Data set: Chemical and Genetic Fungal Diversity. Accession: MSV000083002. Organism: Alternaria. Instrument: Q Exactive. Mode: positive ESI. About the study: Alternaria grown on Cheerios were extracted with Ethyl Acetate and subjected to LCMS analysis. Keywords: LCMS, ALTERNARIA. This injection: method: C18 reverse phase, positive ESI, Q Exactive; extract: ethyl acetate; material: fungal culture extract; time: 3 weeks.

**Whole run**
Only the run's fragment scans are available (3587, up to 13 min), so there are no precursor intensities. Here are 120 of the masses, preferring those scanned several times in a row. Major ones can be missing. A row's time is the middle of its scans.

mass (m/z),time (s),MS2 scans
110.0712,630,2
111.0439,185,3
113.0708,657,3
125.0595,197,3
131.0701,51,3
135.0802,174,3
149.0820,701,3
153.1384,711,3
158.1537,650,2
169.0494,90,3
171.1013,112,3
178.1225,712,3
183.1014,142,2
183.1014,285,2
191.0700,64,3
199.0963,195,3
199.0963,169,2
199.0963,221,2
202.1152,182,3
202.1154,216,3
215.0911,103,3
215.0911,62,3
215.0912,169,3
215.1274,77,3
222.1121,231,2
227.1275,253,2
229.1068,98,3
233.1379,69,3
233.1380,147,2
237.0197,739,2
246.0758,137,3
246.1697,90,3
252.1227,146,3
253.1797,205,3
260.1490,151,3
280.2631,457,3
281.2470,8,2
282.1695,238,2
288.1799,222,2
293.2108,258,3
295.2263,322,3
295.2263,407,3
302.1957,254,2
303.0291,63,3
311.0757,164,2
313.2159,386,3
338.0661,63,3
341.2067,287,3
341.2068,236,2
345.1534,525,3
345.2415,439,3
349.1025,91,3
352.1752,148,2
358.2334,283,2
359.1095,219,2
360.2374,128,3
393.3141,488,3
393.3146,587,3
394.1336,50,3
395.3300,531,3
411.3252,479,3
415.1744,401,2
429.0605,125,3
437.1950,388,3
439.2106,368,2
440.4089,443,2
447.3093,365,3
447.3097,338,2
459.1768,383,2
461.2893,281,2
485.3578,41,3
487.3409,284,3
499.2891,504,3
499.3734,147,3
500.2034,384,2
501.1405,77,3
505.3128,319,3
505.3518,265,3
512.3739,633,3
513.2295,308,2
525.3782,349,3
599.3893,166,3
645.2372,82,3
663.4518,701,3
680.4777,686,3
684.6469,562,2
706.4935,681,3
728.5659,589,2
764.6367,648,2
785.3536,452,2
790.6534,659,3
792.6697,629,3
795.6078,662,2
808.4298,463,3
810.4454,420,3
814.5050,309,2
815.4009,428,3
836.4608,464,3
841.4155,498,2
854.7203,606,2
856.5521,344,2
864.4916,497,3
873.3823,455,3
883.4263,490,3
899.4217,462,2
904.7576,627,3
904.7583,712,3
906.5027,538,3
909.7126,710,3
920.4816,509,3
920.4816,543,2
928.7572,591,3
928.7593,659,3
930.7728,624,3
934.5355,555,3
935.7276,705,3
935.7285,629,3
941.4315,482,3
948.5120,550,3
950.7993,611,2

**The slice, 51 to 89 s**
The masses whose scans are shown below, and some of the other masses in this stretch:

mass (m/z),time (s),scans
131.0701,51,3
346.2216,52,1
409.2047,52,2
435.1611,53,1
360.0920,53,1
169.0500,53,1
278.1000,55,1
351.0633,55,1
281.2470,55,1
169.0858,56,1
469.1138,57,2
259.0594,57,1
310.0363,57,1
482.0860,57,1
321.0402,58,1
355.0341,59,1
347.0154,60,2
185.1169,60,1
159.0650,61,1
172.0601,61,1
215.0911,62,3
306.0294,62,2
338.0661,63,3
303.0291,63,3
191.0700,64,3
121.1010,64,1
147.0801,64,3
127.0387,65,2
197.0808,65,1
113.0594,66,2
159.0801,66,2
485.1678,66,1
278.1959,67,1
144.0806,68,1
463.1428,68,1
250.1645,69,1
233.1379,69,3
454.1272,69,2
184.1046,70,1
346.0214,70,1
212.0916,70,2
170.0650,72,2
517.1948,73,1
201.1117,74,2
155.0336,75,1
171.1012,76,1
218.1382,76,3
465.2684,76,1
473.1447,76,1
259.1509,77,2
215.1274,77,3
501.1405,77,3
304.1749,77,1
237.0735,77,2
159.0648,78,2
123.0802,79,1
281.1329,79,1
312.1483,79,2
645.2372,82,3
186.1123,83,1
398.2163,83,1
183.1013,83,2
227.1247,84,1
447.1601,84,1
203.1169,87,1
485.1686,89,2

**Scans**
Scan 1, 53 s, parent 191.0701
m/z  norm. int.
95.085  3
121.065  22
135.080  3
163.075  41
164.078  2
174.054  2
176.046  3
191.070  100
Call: Composition C11H11O3+; not identified further.
Assigned peaks:
  191.070 precursor
  163.075 C10H11O2+ (loss of CO)
  135.080 C9H11O+ (loss of C2O2)
  121.065 C8H9O+ (loss of C3H2O2)

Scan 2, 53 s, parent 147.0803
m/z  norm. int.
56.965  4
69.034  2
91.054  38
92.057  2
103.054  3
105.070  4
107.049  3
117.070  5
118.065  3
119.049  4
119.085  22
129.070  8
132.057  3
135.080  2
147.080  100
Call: Composition C10H11O+; not identified further.
Assigned peaks:
  147.080 precursor
  129.070 C10H9+ (loss of H2O)
  119.085 C9H11+ (loss of CO)
  119.049 C8H7O+ (loss of C2H4)
  117.070 C9H9+ (loss of CH2O)
  107.049 C7H7O+ (loss of C3H4)
  105.070 C8H9+ (loss of C2H2O)
  103.054 C8H7+ (loss of C2H4O)
  91.054 C7H7+ (loss of C3H4O)
  69.034 C4H5O+ (loss of C6H6)

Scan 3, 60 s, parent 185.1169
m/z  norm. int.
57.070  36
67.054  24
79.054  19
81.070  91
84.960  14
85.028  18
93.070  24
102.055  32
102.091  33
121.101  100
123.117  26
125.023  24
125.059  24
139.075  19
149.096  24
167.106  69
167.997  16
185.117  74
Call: Ion C10H17O3+, likely [M+H]+ of C10H16O3; structure open.
Assigned peaks:
  185.117 precursor
  167.106 C10H15O2+ (loss of H2O)
  149.096 C10H13O+ (loss of 2 H2O)
  139.075 C8H11O2+ (loss of C2H6O)
  125.059 C7H9O2+ (loss of C3H8O)
  123.117 C9H15+ (loss of CH2O3)
  93.070 C7H9+ (loss of C3H8O3)
  85.028 C4H5O2+ (loss of C6H12O)
  81.070 C6H9+ (loss of C4H8O3)
  79.054 C6H7+ (loss of C4H10O3)
  67.054 C5H7+ (loss of C5H10O3)
  57.070 C4H9+ (loss of C6H8O3)

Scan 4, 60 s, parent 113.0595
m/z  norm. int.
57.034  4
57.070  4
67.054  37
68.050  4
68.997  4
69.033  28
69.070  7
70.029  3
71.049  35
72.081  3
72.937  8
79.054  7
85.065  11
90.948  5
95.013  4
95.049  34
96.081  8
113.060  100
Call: Composition C6H9O2+; not identified further.
Assigned peaks:
  113.060 precursor
  95.049 C6H7O+ (loss of H2O)
  85.065 C5H9O+ (loss of CO)
  71.049 C4H7O+ (loss of C2H2O)
  69.070 C5H9+ (loss of CO2)
  69.033 C4H5O+ (loss of C2H4O)
  68.997 C3HO2+ (loss of C3H8)
  67.054 C5H7+ (loss of CH2O2)
  57.070 C4H9+ (loss of C2O2)
  57.034 C3H5O+ (loss of C3H4O)

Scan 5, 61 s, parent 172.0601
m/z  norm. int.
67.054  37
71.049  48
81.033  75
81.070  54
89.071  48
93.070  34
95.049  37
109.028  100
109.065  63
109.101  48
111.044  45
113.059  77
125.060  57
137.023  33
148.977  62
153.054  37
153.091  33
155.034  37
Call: Composition C7H10NO4+; not identified further.
Assigned peaks:
  155.034 C7H7O4+ (loss of NH3)
  137.023 C7H5O3+ (loss of H2O + NH3)
  113.059 C6H9O2+ (loss of CHNO2)
  111.044 C6H7O2+ (loss of CH3NO2)
  109.028 C6H5O2+ (loss of CH5NO2)
  95.049 C6H7O+ (loss of CH3NO3)
  81.070 C6H9+ (loss of CHNO4)
  81.033 C5H5O+ (loss of C2H5NO3)
  71.049 C4H7O+ (loss of C3H3NO3)
  67.054 C5H7+ (loss of C2H3NO4)

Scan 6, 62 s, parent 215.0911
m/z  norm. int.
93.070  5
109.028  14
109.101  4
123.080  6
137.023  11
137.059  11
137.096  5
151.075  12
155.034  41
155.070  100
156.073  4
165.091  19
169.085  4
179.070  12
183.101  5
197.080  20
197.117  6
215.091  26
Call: Ion C10H15O5+, likely [M+H]+ of C10H14O5; structure open.
Assigned peaks:
  215.091 precursor
  197.080 C10H13O4+ (loss of H2O)
  179.070 C10H11O3+ (loss of 2 H2O)
  169.085 C9H13O3+ (loss of CH2O2)
  155.070 C8H11O3+ (loss of C2H4O2)
  155.034 C7H7O4+ (loss of C3H8O)
  151.075 C9H11O2+ (loss of CH2O2 + H2O)
  137.096 C9H13O+ (loss of CH2O4)
  137.059 C8H9O2+ (loss of C2H6O3)
  137.023 C7H5O3+
  123.080 C8H11O+ (loss of C2H4O4)
  109.101 C8H13+ (loss of C2H2O5)
  109.028 C6H5O2+ (loss of C4H10O3)
  93.070 C7H9+ (loss of C3H6O5)

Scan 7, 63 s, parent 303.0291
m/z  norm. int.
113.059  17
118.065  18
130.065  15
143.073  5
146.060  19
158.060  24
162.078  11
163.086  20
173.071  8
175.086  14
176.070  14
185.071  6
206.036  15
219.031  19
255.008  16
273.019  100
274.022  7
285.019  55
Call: Ion C12H13Cl2N2O3+, likely [M+H]+ of C12H12Cl2N2O3; structure open.
Assigned peaks:
  285.019 C12H11Cl2N2O2+ (loss of H2O)
  273.019 C11H11Cl2N2O2+ (loss of CH2O)
  255.008 C11H9Cl2N2O+ (loss of CH4O2)
  219.031 C11H8ClN2O+
  206.036 C11H9ClNO+ (loss of CH4ClNO2)
  185.071 C11H9N2O+
  176.070 C10H10NO2+ (loss of C2H3Cl2NO)
  175.086 C10H11N2O+ (loss of C2H2Cl2O2)
  173.071 C10H9N2O+ (loss of C2H4Cl2O2)
  163.086 C9H11N2O+ (loss of C3H2Cl2O2)
  162.078 C9H10N2O+•
  158.060 C10H8NO+ (loss of C2H5Cl2NO2)
  146.060 C9H8NO+ (loss of C3H5Cl2NO2)
  130.065 C9H8N+ (loss of C3H5Cl2NO3)
  118.065 C8H8N+ (loss of C4H5Cl2NO3)
  113.059 C6H9O2+ (loss of C6H4Cl2N2O)

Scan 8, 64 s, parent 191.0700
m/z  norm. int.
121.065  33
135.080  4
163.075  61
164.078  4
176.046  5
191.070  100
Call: Composition C11H11O3+; not identified further.
Assigned peaks:
  191.070 precursor
  163.075 C10H11O2+ (loss of CO)
  135.080 C9H11O+ (loss of C2O2)
  121.065 C8H9O+ (loss of C3H2O2)

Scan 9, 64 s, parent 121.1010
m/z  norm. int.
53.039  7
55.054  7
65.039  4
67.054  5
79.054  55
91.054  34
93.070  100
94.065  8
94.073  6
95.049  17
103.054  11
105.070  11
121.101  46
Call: Composition C9H13+; not identified further.
Assigned peaks:
  105.070 C8H9+ (loss of CH4)
  93.070 C7H9+ (loss of C2H4)
  91.054 C7H7+ (loss of C2H6)
  79.054 C6H7+ (loss of C3H6)
  67.054 C5H7+ (loss of C4H6)
  65.039 C5H5+ (loss of C4H8)
  55.054 C4H7+ (loss of C5H6)
  53.039 C4H5+ (loss of C5H8)

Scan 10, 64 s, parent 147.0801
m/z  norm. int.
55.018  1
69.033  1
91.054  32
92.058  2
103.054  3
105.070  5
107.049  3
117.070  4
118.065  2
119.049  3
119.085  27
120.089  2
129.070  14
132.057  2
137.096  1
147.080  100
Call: Composition C10H11O+; not identified further.
Assigned peaks:
  147.080 precursor
  129.070 C10H9+ (loss of H2O)
  119.085 C9H11+ (loss of CO)
  119.049 C8H7O+ (loss of C2H4)
  117.070 C9H9+ (loss of CH2O)
  107.049 C7H7O+ (loss of C3H4)
  105.070 C8H9+ (loss of C2H2O)
  103.054 C8H7+ (loss of C2H4O)
  91.054 C7H7+ (loss of C3H4O)
  69.033 C4H5O+ (loss of C6H6)
  55.018 C3H3O+ (loss of C7H8)

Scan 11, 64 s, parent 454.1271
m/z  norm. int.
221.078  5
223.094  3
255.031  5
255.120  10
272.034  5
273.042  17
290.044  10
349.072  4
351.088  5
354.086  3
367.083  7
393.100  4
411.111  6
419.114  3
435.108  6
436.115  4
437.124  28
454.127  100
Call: Formula only (level 4): ion C20H17FN7O5+; adduct uncertain.
Assigned peaks:
  454.127 precursor
  437.124 C20H16FN7O4+•
  436.115 C20H15FN7O4+ (loss of H2O)
  435.108 C20H14FN7O4+•
  419.114 C20H14FN7O3+•
  367.083 C18H12FN4O4+ (loss of C2H5N3O)
  351.088 C18H12FN4O3+ (loss of C2H5N3O2)
  349.072 C16H8FN7O2+•
  273.042 C12H6FN4O3+ (loss of C8H11N3O2)
  221.078 C8H9N6O2+

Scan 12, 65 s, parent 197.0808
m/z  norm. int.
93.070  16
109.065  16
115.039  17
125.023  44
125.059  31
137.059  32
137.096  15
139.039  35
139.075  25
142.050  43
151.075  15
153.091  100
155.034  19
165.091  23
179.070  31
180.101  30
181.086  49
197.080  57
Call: Composition C10H13O4+; not identified further.
Assigned peaks:
  197.080 precursor
  179.070 C10H11O3+ (loss of H2O)
  155.034 C7H7O4+ (loss of C3H6)
  153.091 C9H13O2+ (loss of CO2)
  151.075 C9H11O2+ (loss of CH2O2)
  139.075 C8H11O2+ (loss of C2H2O2)
  139.039 C7H7O3+ (loss of C3H6O)
  137.059 C8H9O2+ (loss of C2H4O2)
  125.059 C7H9O2+ (loss of C3H4O2)
  125.023 C6H5O3+ (loss of C4H8O)
  115.039 C5H7O3+ (loss of C5H6O)
  109.065 C7H9O+ (loss of C3H4O3)
  93.070 C7H9+ (loss of C3H4O4)

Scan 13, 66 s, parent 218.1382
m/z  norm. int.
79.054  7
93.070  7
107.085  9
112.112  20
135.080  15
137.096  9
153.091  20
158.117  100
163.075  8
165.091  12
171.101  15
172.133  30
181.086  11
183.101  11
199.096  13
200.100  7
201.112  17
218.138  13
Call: Composition C10H20NO4+; not identified further.
Assigned peaks:
  218.138 precursor
  201.112 C10H17O4+ (loss of NH3)
  183.101 C10H15O3+ (loss of H2O + NH3)
  172.133 C9H18NO2+ (loss of CH2O2)
  171.101 C9H15O3+ (loss of CH5NO)
  165.091 C10H13O2+ (loss of 2 H2O + NH3)
  158.117 C8H16NO2+ (loss of C2H4O2)
  153.091 C9H13O2+
  137.096 C9H13O+
  135.080 C9H11O+
  112.112 C7H14N+ (loss of C3H6O4)
  107.085 C8H11+
  93.070 C7H9+
  79.054 C6H7+

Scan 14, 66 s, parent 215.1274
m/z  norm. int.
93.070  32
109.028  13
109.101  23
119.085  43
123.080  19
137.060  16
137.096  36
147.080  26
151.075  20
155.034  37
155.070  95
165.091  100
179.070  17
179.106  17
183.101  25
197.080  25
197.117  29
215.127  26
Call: Composition C11H19O4+; not identified further.
Assigned peaks:
  215.127 precursor
  197.117 C11H17O3+ (loss of H2O)
  183.101 C10H15O3+ (loss of CH4O)
  179.106 C11H15O2+ (loss of 2 H2O)
  165.091 C10H13O2+
  155.070 C8H11O3+ (loss of C3H8O)
  151.075 C9H11O2+
  147.080 C10H11O+
  137.096 C9H13O+ (loss of C2H6O3)
  137.060 C8H9O2+
  123.080 C8H11O+ (loss of C3H8O3)
  119.085 C9H11+
  109.101 C8H13+ (loss of C3H6O4)
  109.028 C6H5O2+
  93.070 C7H9+ (loss of C4H10O4)

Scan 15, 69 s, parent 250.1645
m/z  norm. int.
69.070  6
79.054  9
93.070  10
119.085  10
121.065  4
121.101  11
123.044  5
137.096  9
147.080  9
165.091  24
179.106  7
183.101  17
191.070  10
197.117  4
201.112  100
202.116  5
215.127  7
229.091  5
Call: Ion C11H24NO5+, likely [M+NH4]+ of C11H20O5; structure open.
Assigned peaks:
  215.127 C11H19O4+ (loss of H2O + NH3)
  201.112 C10H17O4+
  197.117 C11H17O3+ (loss of 2 H2O + NH3)
  183.101 C10H15O3+
  179.106 C11H15O2+
  165.091 C10H13O2+
  147.080 C10H11O+
  137.096 C9H13O+
  123.044 C7H7O2+
  121.065 C8H9O+
  119.085 C9H11+
  93.070 C7H9+
  79.054 C6H7+
  69.070 C5H9+ (loss of C6H15NO5)

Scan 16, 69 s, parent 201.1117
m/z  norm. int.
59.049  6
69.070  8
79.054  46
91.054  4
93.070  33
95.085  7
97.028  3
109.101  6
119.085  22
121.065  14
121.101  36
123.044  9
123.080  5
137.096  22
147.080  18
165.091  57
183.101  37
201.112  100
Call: Composition C10H17O4+; not identified further.
Assigned peaks:
  201.112 precursor
  183.101 C10H15O3+ (loss of H2O)
  165.091 C10H13O2+ (loss of 2 H2O)
  147.080 C10H11O+ (loss of 3 H2O)
  137.096 C9H13O+ (loss of CH2O2 + H2O)
  123.080 C8H11O+ (loss of C2H6O3)
  123.044 C7H7O2+
  121.065 C8H9O+
  119.085 C9H11+
  109.101 C8H13+ (loss of C2H4O4)
  97.028 C5H5O2+ (loss of C5H12O2)
  95.085 C7H11+ (loss of C3H6O4)
  93.070 C7H9+ (loss of C3H8O4)
  91.054 C7H7+
  79.054 C6H7+ (loss of C4H10O4)
  69.070 C5H9+ (loss of C5H8O4)
  59.049 C3H7O+ (loss of C7H10O3)

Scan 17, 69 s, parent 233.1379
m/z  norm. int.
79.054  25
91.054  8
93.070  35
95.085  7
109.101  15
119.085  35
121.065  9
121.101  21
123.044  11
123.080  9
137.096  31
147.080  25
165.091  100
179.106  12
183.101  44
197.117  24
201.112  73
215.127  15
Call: Appears at about the same time as scan 15, and the two masses fit one molecule, C11H20O5, as [M+NH4]+ there and [M+H]+ here. So this ion is probably C11H21O5+.
Assigned peaks:
  215.127 C11H19O4+ (loss of H2O)
  201.112 C10H17O4+ (loss of CH4O)
  197.117 C11H17O3+ (loss of 2 H2O)
  183.101 C10H15O3+
  179.106 C11H15O2+ (loss of 3 H2O)
  165.091 C10H13O2+
  147.080 C10H11O+
  137.096 C9H13O+
  123.080 C8H11O+
  123.044 C7H7O2+
  121.065 C8H9O+
  119.085 C9H11+
  109.101 C8H13+ (loss of C3H8O5)
  95.085 C7H11+ (loss of C4H10O5)
  93.070 C7H9+
  91.054 C7H7+
  79.054 C6H7+

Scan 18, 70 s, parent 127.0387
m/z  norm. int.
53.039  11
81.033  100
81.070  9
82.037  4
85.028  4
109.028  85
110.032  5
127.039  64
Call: Composition C6H7O3+; not identified further.
Assigned peaks:
  127.039 precursor
  109.028 C6H5O2+ (loss of H2O)
  85.028 C4H5O2+ (loss of C2H2O)
  81.033 C5H5O+ (loss of CH2O2)
  53.039 C4H5+ (loss of C2H2O3)

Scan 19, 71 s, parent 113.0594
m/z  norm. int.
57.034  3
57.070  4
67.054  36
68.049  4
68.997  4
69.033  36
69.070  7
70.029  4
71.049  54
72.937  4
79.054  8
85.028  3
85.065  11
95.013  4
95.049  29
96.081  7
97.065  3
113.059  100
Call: Composition C6H9O2+; not identified further.
Assigned peaks:
  113.059 precursor
  95.049 C6H7O+ (loss of H2O)
  85.065 C5H9O+ (loss of CO)
  85.028 C4H5O2+ (loss of C2H4)
  71.049 C4H7O+ (loss of C2H2O)
  69.070 C5H9+ (loss of CO2)
  69.033 C4H5O+ (loss of C2H4O)
  68.997 C3HO2+ (loss of C3H8)
  67.054 C5H7+ (loss of CH2O2)
  57.070 C4H9+ (loss of C2O2)
  57.034 C3H5O+ (loss of C3H4O)

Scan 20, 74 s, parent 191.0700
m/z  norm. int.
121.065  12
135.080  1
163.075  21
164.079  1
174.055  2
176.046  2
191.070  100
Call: Composition C11H11O3+; not identified further.
Assigned peaks:
  191.070 precursor
  163.075 C10H11O2+ (loss of CO)
  135.080 C9H11O+ (loss of C2O2)
  121.065 C8H9O+ (loss of C3H2O2)

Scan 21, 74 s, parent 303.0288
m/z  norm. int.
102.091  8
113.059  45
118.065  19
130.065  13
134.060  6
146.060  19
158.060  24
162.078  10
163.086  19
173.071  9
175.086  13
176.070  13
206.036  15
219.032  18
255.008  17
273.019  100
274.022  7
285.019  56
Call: Ion C12H13Cl2N2O3+, likely [M+H]+ of C12H12Cl2N2O3; structure open.
Assigned peaks:
  285.019 C12H11Cl2N2O2+ (loss of H2O)
  273.019 C11H11Cl2N2O2+ (loss of CH2O)
  255.008 C11H9Cl2N2O+ (loss of CH4O2)
  219.032 C11H8ClN2O+
  206.036 C11H9ClNO+ (loss of CH4ClNO2)
  176.070 C10H10NO2+ (loss of C2H3Cl2NO)
  175.086 C10H11N2O+ (loss of C2H2Cl2O2)
  173.071 C10H9N2O+ (loss of C2H4Cl2O2)
  163.086 C9H11N2O+ (loss of C3H2Cl2O2)
  158.060 C10H8NO+ (loss of C2H5Cl2NO2)
  146.060 C9H8NO+ (loss of C3H5Cl2NO2)
  134.060 C8H8NO+ (loss of C4H5Cl2NO2)
  130.065 C9H8N+ (loss of C3H5Cl2NO3)
  118.065 C8H8N+ (loss of C4H5Cl2NO3)
  113.059 C6H9O2+ (loss of C6H4Cl2N2O)

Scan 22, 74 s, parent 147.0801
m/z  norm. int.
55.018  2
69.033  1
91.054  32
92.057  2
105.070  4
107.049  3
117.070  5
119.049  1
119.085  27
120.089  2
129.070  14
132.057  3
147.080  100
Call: Composition C10H11O+; not identified further.
Assigned peaks:
  147.080 precursor
  129.070 C10H9+ (loss of H2O)
  119.085 C9H11+ (loss of CO)
  119.049 C8H7O+ (loss of C2H4)
  117.070 C9H9+ (loss of CH2O)
  107.049 C7H7O+ (loss of C3H4)
  105.070 C8H9+ (loss of C2H2O)
  91.054 C7H7+ (loss of C3H4O)
  69.033 C4H5O+ (loss of C6H6)
  55.018 C3H3O+ (loss of C7H8)

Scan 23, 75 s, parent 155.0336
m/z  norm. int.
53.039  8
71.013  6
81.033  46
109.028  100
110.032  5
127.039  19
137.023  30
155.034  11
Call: Ion C7H7O4+, likely [M+H]+ of C7H6O4; structure open.
Assigned peaks:
  155.034 precursor
  137.023 C7H5O3+ (loss of H2O)
  127.039 C6H7O3+ (loss of CO)
  109.028 C6H5O2+ (loss of CH2O2)
  81.033 C5H5O+ (loss of C2H2O3)
  71.013 C3H3O2+ (loss of C4H4O2)
  53.039 C4H5+ (loss of C3H2O4)

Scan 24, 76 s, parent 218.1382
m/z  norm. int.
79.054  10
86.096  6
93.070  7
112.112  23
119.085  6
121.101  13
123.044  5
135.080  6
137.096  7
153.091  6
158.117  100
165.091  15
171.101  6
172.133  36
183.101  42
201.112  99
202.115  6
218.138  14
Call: Composition C10H20NO4+; not identified further.
Assigned peaks:
  218.138 precursor
  201.112 C10H17O4+ (loss of NH3)
  183.101 C10H15O3+ (loss of H2O + NH3)
  172.133 C9H18NO2+ (loss of CH2O2)
  171.101 C9H15O3+ (loss of CH5NO)
  165.091 C10H13O2+ (loss of 2 H2O + NH3)
  158.117 C8H16NO2+ (loss of C2H4O2)
  153.091 C9H13O2+
  137.096 C9H13O+
  135.080 C9H11O+
  123.044 C7H7O2+
  119.085 C9H11+
  112.112 C7H14N+ (loss of C3H6O4)
  93.070 C7H9+
  86.096 C5H12N+ (loss of C5H8O4)
  79.054 C6H7+

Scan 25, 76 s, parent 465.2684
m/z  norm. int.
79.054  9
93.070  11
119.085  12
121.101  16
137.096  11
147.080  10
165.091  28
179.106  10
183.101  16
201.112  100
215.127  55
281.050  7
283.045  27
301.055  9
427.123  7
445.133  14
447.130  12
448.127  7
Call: Composition C22H41O10+; not identified further.
Assigned peaks:
  281.050 C9H13O10+ (loss of C13H28)
  215.127 C11H19O4+
  201.112 C10H17O4+
  183.101 C10H15O3+
  179.106 C11H15O2+
  165.091 C10H13O2+
  147.080 C10H11O+
  137.096 C9H13O+
  119.085 C9H11+
  93.070 C7H9+
  79.054 C6H7+

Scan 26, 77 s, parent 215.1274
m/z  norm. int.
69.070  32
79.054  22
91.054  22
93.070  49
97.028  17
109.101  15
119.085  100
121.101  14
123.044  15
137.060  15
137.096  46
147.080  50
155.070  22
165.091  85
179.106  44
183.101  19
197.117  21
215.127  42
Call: Composition C11H19O4+; not identified further.
Assigned peaks:
  215.127 precursor
  197.117 C11H17O3+ (loss of H2O)
  183.101 C10H15O3+ (loss of CH4O)
  179.106 C11H15O2+ (loss of 2 H2O)
  165.091 C10H13O2+
  155.070 C8H11O3+ (loss of C3H8O)
  147.080 C10H11O+
  137.096 C9H13O+ (loss of C2H6O3)
  137.060 C8H9O2+
  119.085 C9H11+
  109.101 C8H13+ (loss of C3H6O4)
  97.028 C5H5O2+ (loss of C6H14O2)
  93.070 C7H9+ (loss of C4H10O4)
  91.054 C7H7+
  79.054 C6H7+ (loss of C5H12O4)
  69.070 C5H9+ (loss of C6H10O4)

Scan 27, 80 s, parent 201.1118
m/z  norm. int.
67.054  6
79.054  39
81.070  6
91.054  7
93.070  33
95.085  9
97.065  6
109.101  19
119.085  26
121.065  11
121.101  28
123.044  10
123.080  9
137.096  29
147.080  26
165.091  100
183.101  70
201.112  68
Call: Composition C10H17O4+; not identified further.
Assigned peaks:
  201.112 precursor
  183.101 C10H15O3+ (loss of H2O)
  165.091 C10H13O2+ (loss of 2 H2O)
  147.080 C10H11O+ (loss of 3 H2O)
  137.096 C9H13O+ (loss of CH2O2 + H2O)
  123.080 C8H11O+ (loss of C2H6O3)
  123.044 C7H7O2+
  121.065 C8H9O+
  119.085 C9H11+
  109.101 C8H13+ (loss of C2H4O4)
  97.065 C6H9O+ (loss of C4H8O3)
  95.085 C7H11+ (loss of C3H6O4)
  93.070 C7H9+ (loss of C3H8O4)
  91.054 C7H7+
  81.070 C6H9+ (loss of C4H8O4)
  79.054 C6H7+ (loss of C4H10O4)
  67.054 C5H7+ (loss of C5H10O4)

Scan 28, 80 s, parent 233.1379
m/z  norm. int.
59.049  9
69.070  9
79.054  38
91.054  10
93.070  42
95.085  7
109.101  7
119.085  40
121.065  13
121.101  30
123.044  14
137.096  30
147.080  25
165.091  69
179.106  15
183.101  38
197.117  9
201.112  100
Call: Appears at about the same time as scan 15, and the two masses fit one molecule, C11H20O5, as [M+NH4]+ there and [M+H]+ here. The ion is then C11H21O5+.
Assigned peaks:
  201.112 C10H17O4+ (loss of CH4O)
  197.117 C11H17O3+ (loss of 2 H2O)
  183.101 C10H15O3+
  179.106 C11H15O2+ (loss of 3 H2O)
  165.091 C10H13O2+
  147.080 C10H11O+
  137.096 C9H13O+
  123.044 C7H7O2+
  121.065 C8H9O+
  119.085 C9H11+
  109.101 C8H13+ (loss of C3H8O5)
  95.085 C7H11+ (loss of C4H10O5)
  93.070 C7H9+
  91.054 C7H7+
  79.054 C6H7+
  69.070 C5H9+ (loss of C6H12O5)
  59.049 C3H7O+ (loss of C8H14O4)

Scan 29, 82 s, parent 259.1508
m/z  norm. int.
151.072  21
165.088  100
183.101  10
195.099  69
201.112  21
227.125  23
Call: Ion C9H19N6O3+, likely [M+H]+ of C9H18N6O3; structure open. Likely class: Triazines.
Assigned peaks:
  227.125 C8H15N6O2+ (loss of CH4O)
  195.099 C7H11N6O+
  165.088 C6H9N6+
Structure candidates for C9H18N6O3 [M+H]+, most likely first:
  COCNc1nc(NCOC)nc(NCOC)n1, p=0.45
  COCNc1nc(N)nc(N(COC)COC)n1, p=0.24
  something else, p=0.31

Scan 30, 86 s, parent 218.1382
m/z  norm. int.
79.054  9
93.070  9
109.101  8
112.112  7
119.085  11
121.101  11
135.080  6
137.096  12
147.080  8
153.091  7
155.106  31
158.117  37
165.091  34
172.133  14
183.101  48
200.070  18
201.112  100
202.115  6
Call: Composition C10H20NO4+; not identified further.
Assigned peaks:
  201.112 C10H17O4+ (loss of NH3)
  183.101 C10H15O3+ (loss of H2O + NH3)
  172.133 C9H18NO2+ (loss of CH2O2)
  165.091 C10H13O2+ (loss of 2 H2O + NH3)
  158.117 C8H16NO2+ (loss of C2H4O2)
  155.106 C9H15O2+ (loss of CH5NO2)
  153.091 C9H13O2+
  147.080 C10H11O+
  137.096 C9H13O+
  135.080 C9H11O+
  119.085 C9H11+
  112.112 C7H14N+ (loss of C3H6O4)
  109.101 C8H13+ (loss of C2H7NO4)
  93.070 C7H9+
  79.054 C6H7+

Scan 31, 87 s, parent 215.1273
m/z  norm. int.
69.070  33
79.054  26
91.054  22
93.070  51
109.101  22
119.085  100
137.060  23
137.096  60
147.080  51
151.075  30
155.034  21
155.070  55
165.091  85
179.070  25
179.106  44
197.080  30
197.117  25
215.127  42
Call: Composition C11H19O4+; not identified further.
Assigned peaks:
  215.127 precursor
  197.117 C11H17O3+ (loss of H2O)
  179.106 C11H15O2+ (loss of 2 H2O)
  165.091 C10H13O2+
  155.070 C8H11O3+ (loss of C3H8O)
  151.075 C9H11O2+
  147.080 C10H11O+
  137.096 C9H13O+ (loss of C2H6O3)
  137.060 C8H9O2+
  119.085 C9H11+
  109.101 C8H13+ (loss of C3H6O4)
  93.070 C7H9+ (loss of C4H10O4)
  91.054 C7H7+
  79.054 C6H7+ (loss of C5H12O4)
  69.070 C5H9+ (loss of C6H10O4)

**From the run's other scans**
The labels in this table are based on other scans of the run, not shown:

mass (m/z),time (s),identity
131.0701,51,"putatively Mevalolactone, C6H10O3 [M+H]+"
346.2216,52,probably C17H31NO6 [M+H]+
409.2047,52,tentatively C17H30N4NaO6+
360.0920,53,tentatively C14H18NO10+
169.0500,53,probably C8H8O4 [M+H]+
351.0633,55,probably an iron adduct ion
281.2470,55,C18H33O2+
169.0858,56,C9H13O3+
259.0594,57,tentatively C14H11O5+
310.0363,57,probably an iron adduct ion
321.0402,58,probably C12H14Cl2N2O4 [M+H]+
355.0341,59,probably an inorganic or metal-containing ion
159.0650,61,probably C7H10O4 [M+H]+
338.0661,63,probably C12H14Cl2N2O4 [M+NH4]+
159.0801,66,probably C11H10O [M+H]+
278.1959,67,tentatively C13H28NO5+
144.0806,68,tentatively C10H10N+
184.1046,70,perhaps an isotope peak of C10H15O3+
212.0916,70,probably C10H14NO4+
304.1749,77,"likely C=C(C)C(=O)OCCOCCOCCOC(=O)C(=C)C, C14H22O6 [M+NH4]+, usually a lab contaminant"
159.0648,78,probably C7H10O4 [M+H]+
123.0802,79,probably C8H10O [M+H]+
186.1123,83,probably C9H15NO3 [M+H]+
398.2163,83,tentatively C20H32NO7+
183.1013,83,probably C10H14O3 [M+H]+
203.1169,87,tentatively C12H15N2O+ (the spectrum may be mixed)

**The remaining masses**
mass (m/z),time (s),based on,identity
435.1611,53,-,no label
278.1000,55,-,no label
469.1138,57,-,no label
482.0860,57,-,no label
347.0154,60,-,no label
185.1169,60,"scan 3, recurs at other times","probably C10H16O3 [M+H]+ (perhaps background, or a peak's tail)"
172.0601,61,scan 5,C7H10NO4+
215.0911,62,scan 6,probably C10H14O5 [M+H]+
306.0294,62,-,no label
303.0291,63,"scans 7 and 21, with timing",probably [M+H-H2O]+ of the molecule that gives 338.0661 (C12H14Cl2N2O4)
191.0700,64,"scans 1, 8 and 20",C11H11O3+
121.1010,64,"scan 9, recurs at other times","C9H13+ (perhaps background, or a peak's tail)"
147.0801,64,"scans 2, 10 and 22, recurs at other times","C10H11O+ (perhaps background, or a peak's tail)"
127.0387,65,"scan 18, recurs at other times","C6H7O3+ (perhaps background, or a peak's tail)"
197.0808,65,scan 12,C10H13O4+
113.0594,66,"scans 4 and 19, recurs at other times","C6H9O2+ (perhaps background, or a peak's tail)"
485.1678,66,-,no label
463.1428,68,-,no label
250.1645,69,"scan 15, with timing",probably [M+NH4]+ of the molecule that gives 233.1379 (C11H20O5)
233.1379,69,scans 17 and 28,probably C11H20O5 [M+H]+
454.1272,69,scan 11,C20H17FN7O5+
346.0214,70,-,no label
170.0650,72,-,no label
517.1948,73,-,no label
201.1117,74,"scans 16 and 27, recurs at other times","C10H17O4+ (perhaps background, or a peak's tail)"
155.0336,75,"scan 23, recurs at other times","probably C7H6O4 [M+H]+ (perhaps background, or a peak's tail)"
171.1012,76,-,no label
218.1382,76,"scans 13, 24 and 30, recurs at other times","C10H20NO4+ (perhaps background, or a peak's tail)"
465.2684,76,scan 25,C22H41O10+
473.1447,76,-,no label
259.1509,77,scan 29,probably C9H18N6O3 [M+H]+
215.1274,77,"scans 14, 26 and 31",C11H19O4+
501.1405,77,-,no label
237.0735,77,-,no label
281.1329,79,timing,probably [M+Na]+ of the molecule that gives 259.1509 (C9H18N6O3)
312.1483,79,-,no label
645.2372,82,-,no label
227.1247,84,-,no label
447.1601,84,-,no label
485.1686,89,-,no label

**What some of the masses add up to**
- At 63 s, 2 masses probably come from one molecule, C12H14Cl2N2O4: 338.0661 [M+NH4]+ and 303.0291 [M+H-H2O]+.
- At 69 s, 2 masses probably come from one molecule, C11H20O5: 233.1379 [M+H]+ and 250.1645 [M+NH4]+.
- At 77 s, 2 masses probably come from one molecule, C9H18N6O3: 259.1509 [M+H]+ and 281.1329 [M+Na]+.